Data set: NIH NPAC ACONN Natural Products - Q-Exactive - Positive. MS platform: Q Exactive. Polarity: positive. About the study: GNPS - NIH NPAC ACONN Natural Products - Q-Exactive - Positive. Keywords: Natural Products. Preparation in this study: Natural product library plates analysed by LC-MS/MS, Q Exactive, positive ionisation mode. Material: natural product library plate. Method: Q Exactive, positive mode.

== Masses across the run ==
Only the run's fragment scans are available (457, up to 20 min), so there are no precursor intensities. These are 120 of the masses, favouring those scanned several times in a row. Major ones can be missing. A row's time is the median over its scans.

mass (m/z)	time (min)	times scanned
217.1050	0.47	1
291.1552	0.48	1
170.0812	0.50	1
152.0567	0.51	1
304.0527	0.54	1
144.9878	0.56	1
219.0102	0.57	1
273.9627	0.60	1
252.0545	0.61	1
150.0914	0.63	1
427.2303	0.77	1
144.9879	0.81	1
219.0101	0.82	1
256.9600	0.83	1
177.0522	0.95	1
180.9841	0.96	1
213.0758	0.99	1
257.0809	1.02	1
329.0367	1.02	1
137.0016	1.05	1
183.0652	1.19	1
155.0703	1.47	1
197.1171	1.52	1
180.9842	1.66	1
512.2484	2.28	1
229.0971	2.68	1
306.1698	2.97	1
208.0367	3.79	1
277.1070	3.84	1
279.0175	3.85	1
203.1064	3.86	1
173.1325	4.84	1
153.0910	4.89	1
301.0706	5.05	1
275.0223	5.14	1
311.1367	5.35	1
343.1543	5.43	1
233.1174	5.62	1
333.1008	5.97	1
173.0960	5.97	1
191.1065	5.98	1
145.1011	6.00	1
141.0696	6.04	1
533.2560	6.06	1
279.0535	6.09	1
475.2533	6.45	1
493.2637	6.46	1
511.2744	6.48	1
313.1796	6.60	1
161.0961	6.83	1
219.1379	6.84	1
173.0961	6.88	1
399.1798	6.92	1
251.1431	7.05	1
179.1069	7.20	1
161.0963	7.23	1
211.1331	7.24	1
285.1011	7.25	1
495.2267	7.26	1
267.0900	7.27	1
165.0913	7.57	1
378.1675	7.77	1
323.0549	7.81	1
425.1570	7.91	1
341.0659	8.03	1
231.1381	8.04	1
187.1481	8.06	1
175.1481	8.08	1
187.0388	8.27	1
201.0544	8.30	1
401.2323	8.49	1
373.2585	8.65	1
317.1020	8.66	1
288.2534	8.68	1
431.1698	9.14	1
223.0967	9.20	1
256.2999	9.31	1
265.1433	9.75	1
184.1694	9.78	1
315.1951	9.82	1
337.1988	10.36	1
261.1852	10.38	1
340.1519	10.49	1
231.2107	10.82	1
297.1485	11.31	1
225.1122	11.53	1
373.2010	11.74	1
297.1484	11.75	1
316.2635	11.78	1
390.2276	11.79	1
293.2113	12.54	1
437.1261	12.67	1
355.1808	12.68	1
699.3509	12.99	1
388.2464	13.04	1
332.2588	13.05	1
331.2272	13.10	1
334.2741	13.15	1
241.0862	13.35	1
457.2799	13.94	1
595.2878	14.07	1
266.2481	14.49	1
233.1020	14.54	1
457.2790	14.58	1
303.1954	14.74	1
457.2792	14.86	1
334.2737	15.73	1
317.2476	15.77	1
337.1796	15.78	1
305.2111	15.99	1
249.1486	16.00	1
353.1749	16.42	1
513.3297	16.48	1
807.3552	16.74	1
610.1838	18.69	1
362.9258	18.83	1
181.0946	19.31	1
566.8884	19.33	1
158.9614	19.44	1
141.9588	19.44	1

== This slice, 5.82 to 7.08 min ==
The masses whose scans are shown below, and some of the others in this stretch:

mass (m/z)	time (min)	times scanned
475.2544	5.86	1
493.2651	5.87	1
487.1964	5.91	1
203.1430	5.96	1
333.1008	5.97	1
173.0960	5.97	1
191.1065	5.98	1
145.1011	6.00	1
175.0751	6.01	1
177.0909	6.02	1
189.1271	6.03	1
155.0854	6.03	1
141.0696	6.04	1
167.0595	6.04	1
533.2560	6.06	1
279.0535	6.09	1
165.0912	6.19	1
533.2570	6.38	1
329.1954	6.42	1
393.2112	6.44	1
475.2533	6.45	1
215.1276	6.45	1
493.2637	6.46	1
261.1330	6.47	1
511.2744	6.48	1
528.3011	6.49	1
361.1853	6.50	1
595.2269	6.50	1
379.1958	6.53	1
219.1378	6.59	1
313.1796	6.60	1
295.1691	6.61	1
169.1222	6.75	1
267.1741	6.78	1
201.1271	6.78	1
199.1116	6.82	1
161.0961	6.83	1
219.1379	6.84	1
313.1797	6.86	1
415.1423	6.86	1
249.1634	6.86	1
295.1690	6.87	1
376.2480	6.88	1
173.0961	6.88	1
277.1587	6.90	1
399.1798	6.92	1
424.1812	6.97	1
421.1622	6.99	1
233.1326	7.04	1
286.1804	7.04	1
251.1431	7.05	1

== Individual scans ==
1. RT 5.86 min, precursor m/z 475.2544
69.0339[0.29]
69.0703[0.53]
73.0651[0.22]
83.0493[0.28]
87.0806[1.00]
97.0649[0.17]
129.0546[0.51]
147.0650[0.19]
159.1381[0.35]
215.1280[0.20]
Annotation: Composition C23H39O10+; not identified further. Likely class: Peptidomimetics.
Candidates for C23H42O12 [M+H-2H2O]+, with the chance of each: CCC(C)C(O)C(=O)OC(C(=O)OC(C(=O)OCC(O)C(O)C(O)C(O)CO)C(C)CC)C(C)C (21%) | CCC(C)C(O)C(=O)OC(C(=O)OC(C(=O)OCC(O)C(O)C(O)C(O)CO)C(C)C)C(C)CC (in silico) (3%) | something else (76%)
Fragment ions: 69.0339 C4H5O+ | 69.0703 C5H9+ | 73.0651 C4H9O+ | 83.0493 C5H7O+ | 87.0806 C5H11O+ | 97.0649 C6H9O+ | 129.0546 C6H9O3+ | 147.0650 C6H11O4+ | 159.1381 C9H19O2+ | 215.1280 C11H19O4+

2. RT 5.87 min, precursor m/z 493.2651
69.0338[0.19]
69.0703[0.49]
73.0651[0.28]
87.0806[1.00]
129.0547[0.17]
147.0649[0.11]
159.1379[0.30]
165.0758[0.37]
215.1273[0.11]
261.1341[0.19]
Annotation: Composition C23H41O11+; not identified further. Likely class: Peptidomimetics.
Candidates for C23H42O12 [M+H-H2O]+, with the chance of each: CCC(C)C(O)C(=O)OC(C(=O)OC(C(=O)OCC(O)C(O)C(O)C(O)CO)C(C)CC)C(C)C (21%) | something else (79%)
Fragment ions: 69.0338 C4H5O+ | 69.0703 C5H9+ | 73.0651 C4H9O+ | 87.0806 C5H11O+ | 129.0547 C6H9O3+ | 147.0649 C6H11O4+ | 159.1379 C9H19O2+ | 165.0758 C6H13O5+ | 215.1273 C11H19O4+ | 261.1341 C12H21O6+

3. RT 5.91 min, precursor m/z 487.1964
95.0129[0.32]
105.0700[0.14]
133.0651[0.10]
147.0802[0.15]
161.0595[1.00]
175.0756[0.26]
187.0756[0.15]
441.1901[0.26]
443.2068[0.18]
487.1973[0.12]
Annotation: Tentatively Rutaevin, CC1(C)OC2CC(=O)OCC23C1C(=O)C(O)C1(C)C3CCC2(C)C(c3ccoc3)OC(=O)C3OC321 (C26H30O9, [M+H]+).
Candidates for C26H30O9 [M+H]+, with the chance of each: Rutaevin, CC1(C)OC2CC(=O)OCC23C1C(=O)C(O)C1(C)C3CCC2(C)C(c3ccoc3)OC(=O)C3OC321 (55%) | CC1(C)OC2CCC(=O)OC23C1C(=O)C(O)C1(C)C3CCC2(C)C(c3ccoc3)OC(=O)C3OC321 (12%) | something else (33%)
Fragment ions: 95.0129 C5H3O2+ | 105.0700 C8H9+ | 133.0651 C9H9O+ | 147.0802 C10H11O+ | 161.0595 C10H9O2+ | 175.0756 C11H11O2+ | 187.0756 C12H11O2+ | 441.1901 C25H29O7+ (CH2O2 lost) | 443.2068 C25H31O7+ (CO2 lost) | 487.1973 C26H31O9+ precursor

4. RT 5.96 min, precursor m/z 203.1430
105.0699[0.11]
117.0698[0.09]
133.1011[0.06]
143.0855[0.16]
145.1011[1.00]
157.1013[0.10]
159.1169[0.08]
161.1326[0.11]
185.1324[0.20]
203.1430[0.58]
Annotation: Composition C14H19O+; not identified further.
Fragment ions: 105.0699 C8H9+ (C6H10O lost) | 117.0698 C9H9+ (C5H10O lost) | 133.1011 C10H13+ (C4H6O lost) | 143.0855 C11H11+ (C3H8O lost) | 145.1011 C11H13+ (C3H6O lost) | 157.1013 C12H13+ (C2H6O lost) | 159.1169 C12H15+ (C2H4O lost) | 161.1326 C12H17+ (C2H2O lost) | 185.1324 C14H17+ (H2O lost) | 203.1430 C14H19O+ precursor

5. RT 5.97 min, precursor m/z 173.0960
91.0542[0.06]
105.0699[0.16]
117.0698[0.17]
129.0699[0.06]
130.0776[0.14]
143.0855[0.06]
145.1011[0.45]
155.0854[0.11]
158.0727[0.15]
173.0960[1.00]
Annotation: Composition C12H13O+; not identified further.
Fragment ions: 91.0542 C7H7+ (C5H6O lost) | 105.0699 C8H9+ (C4H4O lost) | 117.0698 C9H9+ (C3H4O lost) | 129.0699 C10H9+ (C2H4O lost) | 130.0776 C10H10+• | 143.0855 C11H11+ (CH2O lost) | 145.1011 C11H13+ (CO lost) | 155.0854 C12H11+ (H2O lost) | 158.0727 C11H10O+• | 173.0960 C12H13O+ precursor

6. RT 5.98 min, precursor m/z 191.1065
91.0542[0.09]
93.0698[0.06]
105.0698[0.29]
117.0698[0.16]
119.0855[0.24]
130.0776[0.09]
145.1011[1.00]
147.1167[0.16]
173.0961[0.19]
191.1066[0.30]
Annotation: Composition C12H15O2+; not identified further.
Fragment ions: 91.0542 C7H7+ | 93.0698 C7H9+ (C5H6O2 lost) | 105.0698 C8H9+ (C4H6O2 lost) | 117.0698 C9H9+ (C3H6O2 lost) | 119.0855 C9H11+ (C3H4O2 lost) | 145.1011 C11H13+ (CH2O2 lost) | 147.1167 C11H15+ (CO2 lost) | 173.0961 C12H13O+ (H2O lost) | 191.1066 C12H15O2+ precursor

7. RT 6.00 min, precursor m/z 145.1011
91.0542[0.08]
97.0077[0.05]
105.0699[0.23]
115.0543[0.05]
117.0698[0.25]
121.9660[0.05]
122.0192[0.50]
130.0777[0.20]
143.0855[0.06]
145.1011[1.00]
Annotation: Composition C11H13+; not identified further.
Fragment ions: 91.0542 C7H7+ (C4H6 lost) | 105.0699 C8H9+ (C3H4 lost) | 115.0543 C9H7+ (C2H6 lost) | 117.0698 C9H9+ (C2H4 lost) | 130.0777 C10H10+• | 145.1011 C11H13+ precursor

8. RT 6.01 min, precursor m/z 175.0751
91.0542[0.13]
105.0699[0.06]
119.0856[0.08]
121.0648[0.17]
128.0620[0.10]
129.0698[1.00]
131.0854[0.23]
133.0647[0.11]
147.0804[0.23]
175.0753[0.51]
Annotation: Composition C11H11O2+; not identified further.
Fragment ions: 91.0542 C7H7+ (C4H4O2 lost) | 105.0699 C8H9+ (C3H2O2 lost) | 119.0856 C9H11+ (C2O2 lost) | 121.0648 C8H9O+ (C3H2O lost) | 129.0698 C10H9+ (CH2O2 lost) | 131.0854 C10H11+ (CO2 lost) | 133.0647 C9H9O+ (C2H2O lost) | 147.0804 C10H11O+ (CO lost) | 175.0753 C11H11O2+ precursor

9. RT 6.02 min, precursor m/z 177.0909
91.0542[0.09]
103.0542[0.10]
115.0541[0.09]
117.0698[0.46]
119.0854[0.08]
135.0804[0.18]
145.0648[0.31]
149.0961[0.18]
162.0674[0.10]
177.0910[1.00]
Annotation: Composition C11H13O2+; not identified further.
Fragment ions: 91.0542 C7H7+ (C4H6O2 lost) | 103.0542 C8H7+ (C3H6O2 lost) | 115.0541 C9H7+ (C2H6O2 lost) | 117.0698 C9H9+ (C2H4O2 lost) | 119.0854 C9H11+ (C2H2O2 lost) | 135.0804 C9H11O+ (C2H2O lost) | 145.0648 C10H9O+ (CH4O lost) | 149.0961 C10H13O+ (CO lost) | 162.0674 C10H10O2+• | 177.0910 C11H13O2+ precursor

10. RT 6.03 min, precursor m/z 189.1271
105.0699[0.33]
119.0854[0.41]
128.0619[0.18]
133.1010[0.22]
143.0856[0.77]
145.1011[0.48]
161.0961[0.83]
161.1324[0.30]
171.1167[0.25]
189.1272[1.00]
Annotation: Composition C13H17O+; not identified further.
Fragment ions: 105.0699 C8H9+ (C5H8O lost) | 119.0854 C9H11+ (C4H6O lost) | 128.0619 C10H8+• | 133.1010 C10H13+ (C3H4O lost) | 143.0856 C11H11+ (C2H6O lost) | 145.1011 C11H13+ (C2H4O lost) | 161.0961 C11H13O+ (C2H4 lost) | 161.1324 C12H17+ (CO lost) | 171.1167 C13H15+ (H2O lost) | 189.1272 C13H17O+ precursor

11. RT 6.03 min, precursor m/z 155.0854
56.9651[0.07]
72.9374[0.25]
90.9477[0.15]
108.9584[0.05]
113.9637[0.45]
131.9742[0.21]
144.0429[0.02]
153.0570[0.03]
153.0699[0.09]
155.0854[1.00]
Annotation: Composition C12H11+; not identified further. Another ion of the same compound would help confirm this. Much of the strong signal is not assigned to this ion.

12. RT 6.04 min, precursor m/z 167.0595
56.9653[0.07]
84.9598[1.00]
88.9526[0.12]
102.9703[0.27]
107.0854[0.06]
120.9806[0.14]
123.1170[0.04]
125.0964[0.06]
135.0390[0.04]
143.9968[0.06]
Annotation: Not annotated.

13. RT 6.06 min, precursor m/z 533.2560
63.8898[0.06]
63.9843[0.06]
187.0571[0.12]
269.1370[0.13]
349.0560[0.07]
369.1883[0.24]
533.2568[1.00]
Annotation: C23H42NaO12+; most likely C23H42O12 as [M+Na]+. No structure assigned. Likely class: Peptidomimetics.
Candidates for C23H42O12 [M+Na]+, with the chance of each: CCC(C)C(O)C(=O)OC(C(=O)OC(C(=O)OCC(O)C(O)C(O)C(O)CO)C(C)C)C(C)CC (in silico) (18%) | CCC(C)C(O)C(=O)OC(C(=O)OC(C(=O)OCC(O)C(O)C(O)C(O)CO)C(C)CC)C(C)C (15%) | something else (67%)
Fragment ions: 187.0571 C6H12NaO5+ | 369.1883 C17H30NaO7+ | 533.2568 C23H42NaO12+ precursor

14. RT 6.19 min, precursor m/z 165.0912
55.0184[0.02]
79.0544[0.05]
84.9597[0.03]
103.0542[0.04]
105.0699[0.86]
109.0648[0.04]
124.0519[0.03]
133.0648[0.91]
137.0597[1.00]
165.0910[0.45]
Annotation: Composition C10H13O2+; not identified further.
Fragment ions: 79.0544 C6H7+ (C4H6O2 lost) | 105.0699 C8H9+ (C2H4O2 lost) | 133.0648 C9H9O+ (CH4O lost) | 137.0597 C8H9O2+ (C2H4 lost) | 165.0910 C10H13O2+ precursor

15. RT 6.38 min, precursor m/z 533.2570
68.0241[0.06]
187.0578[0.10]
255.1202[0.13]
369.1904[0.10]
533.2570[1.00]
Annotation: [M+Na]+ of C23H42O12; probably CCC(C)C(O)C(=O)OC(C(=O)OC(C(=O)OCC(O)C(O)C(O)C(O)CO)C(C)CC)C(C)C or a near isomer.
Fragment ions: 187.0578 C6H12NaO5+ | 255.1202 C11H20NaO5+ | 533.2570 C23H42NaO12+ precursor

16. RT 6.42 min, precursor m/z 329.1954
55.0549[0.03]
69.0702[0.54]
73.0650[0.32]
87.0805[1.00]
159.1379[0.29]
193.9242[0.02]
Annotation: Best ion formula, uncertain: C17H29O6+.
Fragment ions: 69.0702 C5H9+ | 73.0650 C4H9O+ | 87.0805 C5H11O+ | 159.1379 C9H19O2+

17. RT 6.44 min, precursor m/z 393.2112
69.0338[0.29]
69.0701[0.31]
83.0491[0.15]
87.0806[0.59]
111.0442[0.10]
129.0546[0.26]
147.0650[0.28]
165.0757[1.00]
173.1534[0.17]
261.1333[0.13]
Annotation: Formula candidates: C18H33O9+, score 0.60. The first would be C18H32O9 as [M+H]+. If C18H33O9+: assigned product ions: 261.1333 C12H21O6+, 173.1534 C10H21O2+, 165.0757 C6H13O5+, 147.0650 C6H11O4+, 129.0546 C6H9O3+, 111.0442 C6H7O2+, 87.0806 C5H11O+, 83.0491 C5H7O+, 69.0701 C5H9+, 69.0338 C4H5O+.

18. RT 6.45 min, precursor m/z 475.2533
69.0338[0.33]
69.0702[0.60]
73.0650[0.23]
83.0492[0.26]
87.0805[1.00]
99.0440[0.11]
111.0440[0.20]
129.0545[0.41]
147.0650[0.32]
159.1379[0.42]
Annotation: Composition C23H39O10+; not identified further.
Fragment ions: 69.0338 C4H5O+ | 69.0702 C5H9+ | 73.0650 C4H9O+ | 83.0492 C5H7O+ | 87.0805 C5H11O+ | 99.0440 C5H7O2+ | 111.0440 C6H7O2+ | 129.0545 C6H9O3+ | 147.0650 C6H11O4+ | 159.1379 C9H19O2+

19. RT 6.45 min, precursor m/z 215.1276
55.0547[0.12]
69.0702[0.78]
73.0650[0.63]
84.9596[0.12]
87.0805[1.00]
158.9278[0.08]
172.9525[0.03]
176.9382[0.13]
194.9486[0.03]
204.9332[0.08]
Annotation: Composition C11H19O4+; not identified further.
Fragment ions: 55.0547 C4H7+ | 69.0702 C5H9+ | 73.0650 C4H9O+ | 87.0805 C5H11O+

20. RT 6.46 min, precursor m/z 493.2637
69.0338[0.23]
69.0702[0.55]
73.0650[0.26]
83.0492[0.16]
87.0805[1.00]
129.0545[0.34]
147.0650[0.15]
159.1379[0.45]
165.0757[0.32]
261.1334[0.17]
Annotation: Composition C23H41O11+; not identified further.
Fragment ions: 69.0338 C4H5O+ | 69.0702 C5H9+ | 73.0650 C4H9O+ | 83.0492 C5H7O+ | 87.0805 C5H11O+ | 129.0545 C6H9O3+ | 147.0650 C6H11O4+ | 159.1379 C9H19O2+ | 165.0757 C6H13O5+ | 261.1334 C12H21O6+

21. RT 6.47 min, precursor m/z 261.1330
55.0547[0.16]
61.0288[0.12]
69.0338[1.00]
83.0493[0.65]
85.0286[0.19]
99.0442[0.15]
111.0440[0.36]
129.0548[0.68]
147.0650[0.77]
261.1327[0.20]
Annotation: Composition C12H21O6+; not identified further.
Fragment ions: 55.0547 C4H7+ | 61.0288 C2H5O2+ | 69.0338 C4H5O+ | 83.0493 C5H7O+ | 85.0286 C4H5O2+ | 99.0442 C5H7O2+ | 111.0440 C6H7O2+ | 129.0548 C6H9O3+ | 147.0650 C6H11O4+ | 261.1327 C12H21O6+ precursor

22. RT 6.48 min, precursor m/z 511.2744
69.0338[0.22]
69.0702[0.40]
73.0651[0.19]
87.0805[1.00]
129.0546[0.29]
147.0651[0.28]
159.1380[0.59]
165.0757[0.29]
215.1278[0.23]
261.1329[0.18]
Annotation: C23H43O12+; most likely C23H42O12 as [M+H]+. No structure assigned. Likely class: Peptidomimetics.
Fragment ions: 69.0338 C4H5O+ | 69.0702 C5H9+ | 73.0651 C4H9O+ | 87.0805 C5H11O+ | 129.0546 C6H9O3+ | 147.0651 C6H11O4+ | 159.1380 C9H19O2+ | 165.0757 C6H13O5+ | 215.1278 C11H19O4+ | 261.1329 C12H21O6+

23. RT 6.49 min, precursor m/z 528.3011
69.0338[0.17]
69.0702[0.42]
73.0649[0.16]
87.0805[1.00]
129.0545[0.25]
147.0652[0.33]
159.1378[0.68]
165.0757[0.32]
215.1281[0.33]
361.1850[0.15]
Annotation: Elutes with scan 22, and together they fit one molecule, C23H42O12, as [M+H]+ there and [M+NH4]+ here. That would make the ion C23H46NO12+.
Candidates for C23H42O12 [M+NH4]+, with the chance of each: CCC(C)C(O)C(=O)OC(C(=O)OC(C(=O)OCC(O)C(O)C(O)C(O)CO)C(C)CC)C(C)C (17%) | something else (83%)
Fragment ions: 69.0338 C4H5O+ | 69.0702 C5H9+ | 73.0649 C4H9O+ | 87.0805 C5H11O+ | 129.0545 C6H9O3+ | 147.0652 C6H11O4+ | 159.1378 C9H19O2+ | 165.0757 C6H13O5+ | 215.1281 C11H19O4+

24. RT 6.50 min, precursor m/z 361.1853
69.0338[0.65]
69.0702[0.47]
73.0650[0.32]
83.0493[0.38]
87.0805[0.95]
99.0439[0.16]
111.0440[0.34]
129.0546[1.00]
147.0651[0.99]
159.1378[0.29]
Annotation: Best ion formula, uncertain: C17H29O8+.
Fragment ions: 69.0338 C4H5O+ | 69.0702 C5H9+ | 73.0650 C4H9O+ | 83.0493 C5H7O+ | 87.0805 C5H11O+ | 99.0439 C5H7O2+ | 111.0440 C6H7O2+ | 129.0546 C6H9O3+ | 147.0651 C6H11O4+ | 159.1378 C9H19O2+

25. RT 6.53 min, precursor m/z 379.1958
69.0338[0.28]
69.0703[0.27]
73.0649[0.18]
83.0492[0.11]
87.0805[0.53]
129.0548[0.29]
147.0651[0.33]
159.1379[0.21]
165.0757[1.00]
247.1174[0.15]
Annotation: Formula candidates: C17H31O9+, score 0.81. The first would be C17H30O9 as [M+H]+. If C17H31O9+: peaks explained: 247.1174 C11H19O6+, 165.0757 C6H13O5+, 159.1379 C9H19O2+, 147.0651 C6H11O4+, 129.0548 C6H9O3+, 87.0805 C5H11O+, 83.0492 C5H7O+, 73.0649 C4H9O+, 69.0703 C5H9+, 69.0338 C4H5O+.

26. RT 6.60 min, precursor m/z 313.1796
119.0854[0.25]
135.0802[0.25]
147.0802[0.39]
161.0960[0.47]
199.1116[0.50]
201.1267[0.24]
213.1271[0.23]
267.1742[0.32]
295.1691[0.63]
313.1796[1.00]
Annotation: Composition C20H25O3+; not identified further.
Fragment ions: 119.0854 C9H11+ | 135.0802 C9H11O+ | 147.0802 C10H11O+ | 161.0960 C11H13O+ | 199.1116 C14H15O+ | 201.1267 C14H17O+ | 213.1271 C15H17O+ | 267.1742 C19H23O+ (CH2O2 lost) | 295.1691 C20H23O2+ (H2O lost) | 313.1796 C20H25O3+ precursor

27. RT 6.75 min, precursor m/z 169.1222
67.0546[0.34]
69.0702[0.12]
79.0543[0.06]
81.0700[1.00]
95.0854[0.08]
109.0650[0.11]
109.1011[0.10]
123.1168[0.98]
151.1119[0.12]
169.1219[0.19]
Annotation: Composition C10H17O2+; not identified further.
Fragment ions: 67.0546 C5H7+ | 69.0702 C5H9+ | 79.0543 C6H7+ (C4H10O2 lost) | 81.0700 C6H9+ (C4H8O2 lost) | 95.0854 C7H11+ (C3H6O2 lost) | 109.0650 C7H9O+ (C3H8O lost) | 109.1011 C8H13+ (C2H4O2 lost) | 123.1168 C9H15+ (CH2O2 lost) | 151.1119 C10H15O+ (H2O lost) | 169.1219 C10H17O2+ precursor

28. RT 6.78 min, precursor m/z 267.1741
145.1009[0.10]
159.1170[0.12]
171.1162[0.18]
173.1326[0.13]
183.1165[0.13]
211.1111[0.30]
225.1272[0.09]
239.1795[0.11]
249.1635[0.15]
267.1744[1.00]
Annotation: Composition C19H23O+; not identified further.
Candidates for C19H24O2 [M+H-H2O]+, with the chance of each: CC12C=CC(O)CC1CCC1=C2CCC2(C)C(=O)C=CC12 (6%) | Methyltrienolone, CC1(O)CCC2C3CCC4=CC(=O)CCC4=C3C=CC21C (3%) | C=C1CCCC(C)=C1C=CC(C)=CC=CC(C)=CC(=O)O (3%) | something else (88%)
Fragment ions: 145.1009 C11H13+ | 159.1170 C12H15+ | 171.1162 C13H15+ (C6H8O lost) | 173.1326 C13H17+ (C6H6O lost) | 183.1165 C14H15+ (C5H8O lost) | 211.1111 C15H15O+ (C4H8 lost) | 225.1272 C16H17O+ (C3H6 lost) | 239.1795 C18H23+ (CO lost) | 249.1635 C19H21+ (H2O lost) | 267.1744 C19H23O+ precursor

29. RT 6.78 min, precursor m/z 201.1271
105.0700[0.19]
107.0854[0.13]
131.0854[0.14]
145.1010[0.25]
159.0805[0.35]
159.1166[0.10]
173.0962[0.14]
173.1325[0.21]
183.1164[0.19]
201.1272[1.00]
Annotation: Composition C14H17O+; not identified further.
Fragment ions: 105.0700 C8H9+ (C6H8O lost) | 107.0854 C8H11+ (C6H6O lost) | 131.0854 C10H11+ (C4H6O lost) | 145.1010 C11H13+ (C3H4O lost) | 159.0805 C11H11O+ (C3H6 lost) | 159.1166 C12H15+ (C2H2O lost) | 173.0962 C12H13O+ (C2H4 lost) | 173.1325 C13H17+ (CO lost) | 183.1164 C14H15+ (H2O lost) | 201.1272 C14H17O+ precursor

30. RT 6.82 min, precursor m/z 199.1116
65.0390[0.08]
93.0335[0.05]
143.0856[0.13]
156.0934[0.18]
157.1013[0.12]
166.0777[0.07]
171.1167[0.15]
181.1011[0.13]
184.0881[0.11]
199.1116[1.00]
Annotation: Composition C14H15O+; not identified further.
Fragment ions: 65.0390 C5H5+ | 93.0335 C6H5O+ | 143.0856 C11H11+ (C3H4O lost) | 156.0934 C12H12+• | 157.1013 C12H13+ (C2H2O lost) | 166.0777 C13H10+• | 171.1167 C13H15+ (CO lost) | 181.1011 C14H13+ (H2O lost) | 184.0881 C13H12O+• | 199.1116 C14H15O+ precursor

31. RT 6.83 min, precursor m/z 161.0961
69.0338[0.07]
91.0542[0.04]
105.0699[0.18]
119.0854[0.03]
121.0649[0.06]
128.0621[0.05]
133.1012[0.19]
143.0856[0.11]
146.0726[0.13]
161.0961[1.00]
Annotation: Composition C11H13O+; not identified further.
Fragment ions: 69.0338 C4H5O+ (C7H8 lost) | 91.0542 C7H7+ (C4H6O lost) | 105.0699 C8H9+ (C3H4O lost) | 119.0854 C9H11+ (C2H2O lost) | 121.0649 C8H9O+ (C3H4 lost) | 128.0621 C10H8+• | 133.1012 C10H13+ (CO lost) | 143.0856 C11H11+ (H2O lost) | 146.0726 C10H10O+• | 161.0961 C11H13O+ precursor

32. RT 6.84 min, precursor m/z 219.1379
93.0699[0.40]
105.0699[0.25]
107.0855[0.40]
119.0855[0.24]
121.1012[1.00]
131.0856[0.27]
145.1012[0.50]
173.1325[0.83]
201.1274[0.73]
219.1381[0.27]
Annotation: Composition C14H19O2+; not identified further.
Fragment ions: 93.0699 C7H9+ | 105.0699 C8H9+ | 107.0855 C8H11+ | 119.0855 C9H11+ | 121.1012 C9H13+ (C5H6O2 lost) | 131.0856 C10H11+ (C4H8O2 lost) | 145.1012 C11H13+ (C3H6O2 lost) | 173.1325 C13H17+ (CH2O2 lost) | 201.1274 C14H17O+ (H2O lost) | 219.1381 C14H19O2+ precursor

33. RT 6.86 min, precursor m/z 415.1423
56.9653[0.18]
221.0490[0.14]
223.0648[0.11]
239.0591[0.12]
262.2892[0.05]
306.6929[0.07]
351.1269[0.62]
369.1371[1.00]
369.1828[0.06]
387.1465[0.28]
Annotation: Precursor loses CO to 387.1465, CH2O2 to 369.1371, CH2O2 + H2O to 351.1269.

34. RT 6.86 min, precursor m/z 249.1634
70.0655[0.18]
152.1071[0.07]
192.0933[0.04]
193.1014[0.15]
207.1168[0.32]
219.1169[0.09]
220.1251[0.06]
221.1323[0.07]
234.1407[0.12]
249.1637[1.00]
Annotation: Precursor loses C2H4 to 221.1323, C3H6 to 207.1168, C4H8 to 193.1014. Fragments with one fitting formula: 70.0655 C4H8N+. Possible markers: 70.0655 (proline immonium).

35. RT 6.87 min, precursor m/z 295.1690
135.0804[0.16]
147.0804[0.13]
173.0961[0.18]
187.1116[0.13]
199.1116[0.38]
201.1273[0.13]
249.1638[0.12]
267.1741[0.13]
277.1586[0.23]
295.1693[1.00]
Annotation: Composition C20H23O2+; not identified further.
Fragment ions: 135.0804 C9H11O+ | 147.0804 C10H11O+ | 173.0961 C12H13O+ | 187.1116 C13H15O+ | 199.1116 C14H15O+ (C6H8O lost) | 201.1273 C14H17O+ (C6H6O lost) | 249.1638 C19H21+ (CH2O2 lost) | 267.1741 C19H23O+ (CO lost) | 277.1586 C20H21O+ (H2O lost) | 295.1693 C20H23O2+ precursor

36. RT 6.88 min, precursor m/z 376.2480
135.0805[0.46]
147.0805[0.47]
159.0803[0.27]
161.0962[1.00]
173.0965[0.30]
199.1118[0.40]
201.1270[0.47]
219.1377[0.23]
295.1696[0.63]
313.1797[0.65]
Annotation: Composition C22H34NO4+; not identified further.
Fragment ions: 135.0805 C9H11O+ | 147.0805 C10H11O+ | 159.0803 C11H11O+ | 161.0962 C11H13O+ | 173.0965 C12H13O+ | 199.1118 C14H15O+ | 201.1270 C14H17O+ | 219.1377 C14H19O2+ | 295.1696 C20H23O2+ | 313.1797 C20H25O3+

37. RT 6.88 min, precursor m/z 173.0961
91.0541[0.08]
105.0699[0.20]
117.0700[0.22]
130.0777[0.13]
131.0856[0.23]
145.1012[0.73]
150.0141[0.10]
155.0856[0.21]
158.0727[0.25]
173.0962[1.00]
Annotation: Composition C12H13O+; not identified further.
Fragment ions: 91.0541 C7H7+ (C5H6O lost) | 105.0699 C8H9+ (C4H4O lost) | 117.0700 C9H9+ (C3H4O lost) | 130.0777 C10H10+• | 131.0856 C10H11+ (C2H2O lost) | 145.1012 C11H13+ (CO lost) | 155.0856 C12H11+ (H2O lost) | 158.0727 C11H10O+• | 173.0962 C12H13O+ precursor

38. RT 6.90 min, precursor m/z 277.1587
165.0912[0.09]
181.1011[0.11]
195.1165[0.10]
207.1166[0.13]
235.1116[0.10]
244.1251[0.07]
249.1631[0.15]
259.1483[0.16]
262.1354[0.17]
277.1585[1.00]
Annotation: Composition C20H21O+; not identified further.
Fragment ions: 181.1011 C14H13+ (C6H8O lost) | 195.1165 C15H15+ (C5H6O lost) | 207.1166 C16H15+ (C4H6O lost) | 235.1116 C17H15O+ (C3H6 lost) | 244.1251 C19H16+• | 249.1631 C19H21+ (CO lost) | 259.1483 C20H19+ (H2O lost) | 262.1354 C19H18O+• | 277.1585 C20H21O+ precursor

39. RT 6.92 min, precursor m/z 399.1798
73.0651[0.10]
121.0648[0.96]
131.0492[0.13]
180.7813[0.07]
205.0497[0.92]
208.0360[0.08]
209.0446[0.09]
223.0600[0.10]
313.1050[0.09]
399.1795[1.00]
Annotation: Level 4: C23H27O6+.
Fragment ions: 73.0651 C4H9O+ | 121.0648 C8H9O+ | 131.0492 C9H7O+ | 205.0497 C11H9O4+ | 209.0446 C10H9O5+ | 223.0600 C11H11O5+ | 399.1795 C23H27O6+ precursor

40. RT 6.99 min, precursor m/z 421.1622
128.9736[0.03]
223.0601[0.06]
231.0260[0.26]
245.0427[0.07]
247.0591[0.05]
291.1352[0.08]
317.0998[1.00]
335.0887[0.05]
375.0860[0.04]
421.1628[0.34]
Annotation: Best ion formula, uncertain: C23H26NaO6+.
Fragment ions: 223.0601 C11H11O5+ | 231.0260 C10H8NaO5+ | 245.0427 C11H10NaO5+ | 247.0591 C13H11O5+ | 291.1352 C18H20NaO2+ | 317.0998 C15H18NaO6+ | 335.0887 C18H16NaO5+ (C5H10O lost) | 421.1628 C23H26NaO6+ precursor

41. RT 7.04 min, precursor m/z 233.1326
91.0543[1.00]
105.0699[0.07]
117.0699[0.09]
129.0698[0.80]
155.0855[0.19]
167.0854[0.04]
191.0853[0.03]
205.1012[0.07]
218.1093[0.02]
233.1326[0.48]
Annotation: Composition C18H17+; not identified further.
Fragment ions: 91.0543 C7H7+ | 105.0699 C8H9+ | 117.0699 C9H9+ | 129.0698 C10H9+ | 155.0855 C12H11+ (C6H6 lost) | 205.1012 C16H13+ (C2H4 lost) | 233.1326 C18H17+ precursor

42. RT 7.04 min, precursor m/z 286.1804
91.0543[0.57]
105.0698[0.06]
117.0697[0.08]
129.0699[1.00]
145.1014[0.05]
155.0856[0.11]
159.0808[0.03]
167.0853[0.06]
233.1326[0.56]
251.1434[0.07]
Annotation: Composition C18H24NO2+; not identified further.
Candidates for C18H20O2 [M+NH4]+, with the chance of each: 3,6-diphenylcyclohexane-1,2-diol, OC1C(c2ccccc2)CCC(c2ccccc2)C1O (19%) | something else (81%)
Fragment ions: 91.0543 C7H7+ | 105.0698 C8H9+ | 117.0697 C9H9+ | 129.0699 C10H9+ | 145.1014 C11H13+ | 155.0856 C12H11+ | 167.0853 C13H11+ | 233.1326 C18H17+ (2 H2O + NH3 lost) | 251.1434 C18H19O+ (H2O + NH3 lost)

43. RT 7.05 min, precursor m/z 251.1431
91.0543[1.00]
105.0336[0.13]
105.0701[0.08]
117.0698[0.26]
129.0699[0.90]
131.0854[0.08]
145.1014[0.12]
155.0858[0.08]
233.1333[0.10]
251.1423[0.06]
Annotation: Composition C18H19O+; not identified further.
Fragment ions: 91.0543 C7H7+ | 105.0336 C7H5O+ | 105.0701 C8H9+ | 117.0698 C9H9+ | 129.0699 C10H9+ | 131.0854 C10H11+ | 145.1014 C11H13+ | 155.0858 C12H11+ (C6H8O lost) | 233.1333 C18H17+ (H2O lost) | 251.1423 C18H19O+ precursor

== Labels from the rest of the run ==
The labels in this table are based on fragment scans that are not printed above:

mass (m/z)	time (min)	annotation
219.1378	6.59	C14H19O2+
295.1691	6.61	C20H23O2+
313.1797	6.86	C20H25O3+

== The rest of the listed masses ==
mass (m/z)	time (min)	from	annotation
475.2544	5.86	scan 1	C23H39O10+
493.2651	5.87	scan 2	C23H41O11+
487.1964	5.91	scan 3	tentatively Rutaevin, C26H30O9 [M+H]+
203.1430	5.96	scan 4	C14H19O+
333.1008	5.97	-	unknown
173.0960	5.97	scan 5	C12H13O+
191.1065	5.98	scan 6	C12H15O2+
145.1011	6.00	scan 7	C11H13+
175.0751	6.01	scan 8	C11H11O2+
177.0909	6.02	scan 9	C11H13O2+
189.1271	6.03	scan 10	C13H17O+
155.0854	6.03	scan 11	probably C12H11+ (the spectrum may be mixed)
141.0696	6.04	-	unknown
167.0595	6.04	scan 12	unknown
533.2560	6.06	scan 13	probably C23H42O12 [M+Na]+
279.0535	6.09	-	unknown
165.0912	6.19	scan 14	C10H13O2+
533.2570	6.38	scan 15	likely CCC(C)C(O)C(=O)OC(C(=O)OC(C(=O)OCC(O)C(O)C(O)C(O)CO)C(C)CC)C(C)C or an isomer, C23H42O12 [M+Na]+
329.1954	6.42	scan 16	tentatively C17H29O6+
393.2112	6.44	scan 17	unknown
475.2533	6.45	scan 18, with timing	probably [M+H-2H2O]+ of the molecule that gives 511.2744 (C23H42O12)
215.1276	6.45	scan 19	C11H19O4+
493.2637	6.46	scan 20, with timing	probably [M+H-H2O]+ of the molecule that gives 511.2744 (C23H42O12)
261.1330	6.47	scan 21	C12H21O6+
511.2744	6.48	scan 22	probably C23H42O12 [M+H]+
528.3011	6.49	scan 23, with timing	probably [M+NH4]+ of the molecule that gives 511.2744 (C23H42O12)
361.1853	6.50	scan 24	tentatively C17H29O8+
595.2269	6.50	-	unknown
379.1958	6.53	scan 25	unknown
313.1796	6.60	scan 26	C20H25O3+
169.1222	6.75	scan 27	C10H17O2+
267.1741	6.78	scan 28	C19H23O+
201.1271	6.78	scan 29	C14H17O+
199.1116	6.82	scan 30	C14H15O+
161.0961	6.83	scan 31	C11H13O+
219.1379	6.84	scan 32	C14H19O2+
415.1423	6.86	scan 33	unknown
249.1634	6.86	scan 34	unknown
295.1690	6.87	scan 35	C20H23O2+
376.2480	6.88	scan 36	C22H34NO4+
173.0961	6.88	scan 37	C12H13O+
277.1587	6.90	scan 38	C20H21O+
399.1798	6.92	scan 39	C23H27O6+
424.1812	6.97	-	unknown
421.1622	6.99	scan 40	tentatively C23H26NaO6+
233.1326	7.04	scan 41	C18H17+
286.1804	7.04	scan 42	C18H24NO2+
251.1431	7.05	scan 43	C18H19O+

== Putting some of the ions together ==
- At 6.48 min, 4 masses probably come from one molecule, C23H42O12: 511.2744 [M+H]+, 528.3011 [M+NH4]+, 493.2637 [M+H-H2O]+ and 475.2533 [M+H-2H2O]+.